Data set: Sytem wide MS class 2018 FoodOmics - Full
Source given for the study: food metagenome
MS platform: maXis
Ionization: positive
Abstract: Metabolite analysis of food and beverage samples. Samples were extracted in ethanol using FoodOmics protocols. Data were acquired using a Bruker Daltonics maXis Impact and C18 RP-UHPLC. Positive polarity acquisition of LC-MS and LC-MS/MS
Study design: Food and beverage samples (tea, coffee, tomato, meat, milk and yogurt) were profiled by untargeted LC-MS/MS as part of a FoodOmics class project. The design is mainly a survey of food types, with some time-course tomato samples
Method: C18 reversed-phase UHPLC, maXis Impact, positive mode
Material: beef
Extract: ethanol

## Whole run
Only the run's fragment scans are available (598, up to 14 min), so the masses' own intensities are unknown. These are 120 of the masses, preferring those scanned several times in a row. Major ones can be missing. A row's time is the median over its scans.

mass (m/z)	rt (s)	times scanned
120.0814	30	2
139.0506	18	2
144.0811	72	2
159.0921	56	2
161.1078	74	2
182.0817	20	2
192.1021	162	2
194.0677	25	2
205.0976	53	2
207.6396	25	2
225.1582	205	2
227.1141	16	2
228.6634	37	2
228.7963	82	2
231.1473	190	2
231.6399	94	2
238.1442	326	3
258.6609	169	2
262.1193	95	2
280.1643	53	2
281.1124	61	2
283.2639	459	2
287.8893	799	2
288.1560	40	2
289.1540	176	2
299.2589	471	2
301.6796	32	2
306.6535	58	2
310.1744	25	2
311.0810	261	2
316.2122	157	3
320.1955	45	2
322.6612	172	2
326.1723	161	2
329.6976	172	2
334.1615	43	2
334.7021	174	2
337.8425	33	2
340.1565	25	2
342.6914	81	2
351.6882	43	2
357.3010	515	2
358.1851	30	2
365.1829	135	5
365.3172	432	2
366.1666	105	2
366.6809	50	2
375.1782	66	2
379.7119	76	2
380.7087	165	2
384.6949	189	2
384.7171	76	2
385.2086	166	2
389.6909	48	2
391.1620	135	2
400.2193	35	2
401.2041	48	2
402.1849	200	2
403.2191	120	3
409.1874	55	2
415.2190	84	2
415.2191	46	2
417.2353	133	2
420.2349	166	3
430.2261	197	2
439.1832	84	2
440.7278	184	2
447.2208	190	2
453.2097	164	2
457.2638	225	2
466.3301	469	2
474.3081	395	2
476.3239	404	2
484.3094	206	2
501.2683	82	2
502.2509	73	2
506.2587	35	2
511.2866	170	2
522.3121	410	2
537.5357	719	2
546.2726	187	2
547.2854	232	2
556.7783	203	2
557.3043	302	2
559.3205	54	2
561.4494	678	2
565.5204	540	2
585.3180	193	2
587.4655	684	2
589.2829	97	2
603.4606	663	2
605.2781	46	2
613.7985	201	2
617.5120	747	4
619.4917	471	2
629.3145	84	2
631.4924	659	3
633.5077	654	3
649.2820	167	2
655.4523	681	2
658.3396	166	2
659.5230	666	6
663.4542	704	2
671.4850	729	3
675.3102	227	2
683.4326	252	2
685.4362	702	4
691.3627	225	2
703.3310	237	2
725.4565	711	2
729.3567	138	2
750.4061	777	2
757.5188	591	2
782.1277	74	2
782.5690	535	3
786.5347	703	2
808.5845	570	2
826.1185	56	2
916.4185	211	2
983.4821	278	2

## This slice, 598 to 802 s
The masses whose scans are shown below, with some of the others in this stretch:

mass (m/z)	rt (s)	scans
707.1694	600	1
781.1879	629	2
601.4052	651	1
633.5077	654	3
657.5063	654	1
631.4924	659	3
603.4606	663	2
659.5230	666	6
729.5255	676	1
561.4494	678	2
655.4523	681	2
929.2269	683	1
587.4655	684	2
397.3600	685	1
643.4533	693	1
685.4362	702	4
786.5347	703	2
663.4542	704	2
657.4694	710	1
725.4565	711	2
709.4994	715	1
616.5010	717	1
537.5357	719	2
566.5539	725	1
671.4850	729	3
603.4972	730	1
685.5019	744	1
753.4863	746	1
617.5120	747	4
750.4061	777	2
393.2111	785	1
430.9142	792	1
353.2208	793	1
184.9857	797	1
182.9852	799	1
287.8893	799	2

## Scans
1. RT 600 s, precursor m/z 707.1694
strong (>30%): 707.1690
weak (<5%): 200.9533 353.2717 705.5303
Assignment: Likely siloxane background ion. This scan alone may not settle the call.

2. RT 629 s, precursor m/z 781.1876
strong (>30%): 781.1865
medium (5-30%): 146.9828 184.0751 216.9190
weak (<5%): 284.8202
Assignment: Likely siloxane background ion. This scan alone may not settle the call.

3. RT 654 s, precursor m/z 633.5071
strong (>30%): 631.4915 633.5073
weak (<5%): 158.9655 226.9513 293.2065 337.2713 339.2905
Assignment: Tentative composition C37H70NaO6+.

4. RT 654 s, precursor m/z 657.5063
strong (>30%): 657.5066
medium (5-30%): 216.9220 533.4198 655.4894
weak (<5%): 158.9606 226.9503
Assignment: The ion is C39H70NaO6+. This scan alone may not settle the call.

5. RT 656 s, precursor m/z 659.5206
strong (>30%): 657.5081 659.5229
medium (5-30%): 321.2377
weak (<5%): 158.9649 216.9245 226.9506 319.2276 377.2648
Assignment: Tentative composition C39H72NaO6+. This scan alone may not settle the call.

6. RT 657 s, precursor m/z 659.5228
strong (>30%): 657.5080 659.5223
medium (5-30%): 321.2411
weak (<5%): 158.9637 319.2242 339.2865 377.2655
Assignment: Tentative composition C39H72NaO6+. This scan alone may not settle the call.

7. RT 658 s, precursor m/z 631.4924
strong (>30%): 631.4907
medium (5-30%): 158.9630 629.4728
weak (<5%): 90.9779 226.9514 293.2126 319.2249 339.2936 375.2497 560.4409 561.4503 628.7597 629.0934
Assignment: The ion is C37H68NaO6+. This scan alone may not settle the call.

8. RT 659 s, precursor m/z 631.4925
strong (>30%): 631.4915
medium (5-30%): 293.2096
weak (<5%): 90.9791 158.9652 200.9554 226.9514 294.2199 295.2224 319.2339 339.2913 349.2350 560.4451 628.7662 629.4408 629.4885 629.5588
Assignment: The ion is C37H68NaO6+. This scan alone may not settle the call.

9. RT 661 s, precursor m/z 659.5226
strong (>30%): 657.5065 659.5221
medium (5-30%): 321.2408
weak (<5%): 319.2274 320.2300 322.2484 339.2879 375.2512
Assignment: Tentative composition C39H72NaO6+. This scan alone may not settle the call.

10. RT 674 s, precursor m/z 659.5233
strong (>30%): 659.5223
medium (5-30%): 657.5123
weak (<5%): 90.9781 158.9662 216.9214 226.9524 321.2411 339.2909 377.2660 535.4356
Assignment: The ion is C39H72NaO6+.

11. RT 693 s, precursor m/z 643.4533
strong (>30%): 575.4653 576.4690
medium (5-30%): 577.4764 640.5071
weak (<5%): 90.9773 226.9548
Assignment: Candidate ion formulas, none certain: C36H68O5PS+ 0.09.

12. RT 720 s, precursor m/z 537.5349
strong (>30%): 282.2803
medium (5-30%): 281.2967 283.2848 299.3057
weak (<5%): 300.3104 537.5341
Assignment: [M+H]+ of C34H68N2O2; a weak lead is N-[2-(hexadecanoylamino)ethyl]hexadecanamide, CCCCCCCCCCCCCCCC(=O)NCCNC(=O)CCCCCCCCCCCCCCC or something close to it. Likely class: Fatty Acyls.
Peak formulas, by exact mass:
- m/z 537.5341 C34H69N2O2+ precursor
- m/z 282.2803 C18H36NO+
- m/z 281.2967 C18H37N2+

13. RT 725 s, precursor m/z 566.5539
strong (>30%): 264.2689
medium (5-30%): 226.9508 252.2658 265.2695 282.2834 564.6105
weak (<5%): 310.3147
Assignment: Tentative composition C36H72NO3+. Another ion of the same compound would help confirm this.

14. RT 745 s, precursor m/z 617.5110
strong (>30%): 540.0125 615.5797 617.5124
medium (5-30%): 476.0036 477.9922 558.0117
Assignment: Likely inorganic or metal-containing ion. This scan alone may not settle the call.

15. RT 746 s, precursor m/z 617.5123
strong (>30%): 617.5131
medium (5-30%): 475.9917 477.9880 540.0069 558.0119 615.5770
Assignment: Likely inorganic or metal-containing ion. This scan alone may not settle the call.

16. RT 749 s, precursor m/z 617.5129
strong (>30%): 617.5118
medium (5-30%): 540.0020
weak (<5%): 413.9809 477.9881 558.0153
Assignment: Likely inorganic or metal-containing ion. This scan alone may not settle the call.

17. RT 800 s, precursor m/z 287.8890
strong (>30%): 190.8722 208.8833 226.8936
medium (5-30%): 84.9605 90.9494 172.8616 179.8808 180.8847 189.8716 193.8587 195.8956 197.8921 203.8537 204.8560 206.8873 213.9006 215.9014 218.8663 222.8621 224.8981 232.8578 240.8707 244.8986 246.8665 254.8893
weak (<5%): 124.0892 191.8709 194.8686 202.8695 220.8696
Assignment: Likely inorganic or metal-containing ion.

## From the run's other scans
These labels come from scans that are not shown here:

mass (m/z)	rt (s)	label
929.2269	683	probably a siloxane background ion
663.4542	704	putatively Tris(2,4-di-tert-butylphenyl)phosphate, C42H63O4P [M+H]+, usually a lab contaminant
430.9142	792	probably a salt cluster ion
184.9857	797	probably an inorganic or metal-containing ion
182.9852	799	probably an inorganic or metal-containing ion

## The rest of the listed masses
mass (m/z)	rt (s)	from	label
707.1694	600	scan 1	probably a siloxane background ion
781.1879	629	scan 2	probably a siloxane background ion
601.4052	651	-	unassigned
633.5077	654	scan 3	tentatively C37H70NaO6+
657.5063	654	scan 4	probably C39H70NaO6+
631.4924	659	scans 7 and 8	probably C37H68NaO6+
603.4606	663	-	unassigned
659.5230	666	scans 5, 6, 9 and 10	tentatively C39H72NaO6+
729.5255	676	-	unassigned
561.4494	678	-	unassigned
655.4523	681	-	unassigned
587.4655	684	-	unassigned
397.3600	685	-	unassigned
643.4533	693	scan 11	unassigned
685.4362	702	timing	probably [M+Na]+ of the molecule that gives 663.4542 (putatively Tris(2,4-di-tert-butylphenyl)phosphate), usually a lab contaminant
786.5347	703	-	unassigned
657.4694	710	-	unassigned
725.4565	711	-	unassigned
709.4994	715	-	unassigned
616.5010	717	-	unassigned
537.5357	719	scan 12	tentatively N-[2-(hexadecanoylamino)ethyl]hexadecanamide or an isomer, C34H68N2O2 [M+H]+, usually a lab contaminant
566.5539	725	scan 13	tentatively C36H72NO3+
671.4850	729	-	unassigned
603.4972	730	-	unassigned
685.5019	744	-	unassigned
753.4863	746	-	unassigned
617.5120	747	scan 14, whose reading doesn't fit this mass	unassigned
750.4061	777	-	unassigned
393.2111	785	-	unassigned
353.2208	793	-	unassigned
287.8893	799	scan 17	probably an inorganic or metal-containing ion

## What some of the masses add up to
- At 704 s, 2 masses probably come from one molecule, putatively Tris(2,4-di-tert-butylphenyl)phosphate (C42H63O4P), usually a lab contaminant: 663.4542 [M+H]+ and 685.4362 [M+Na]+.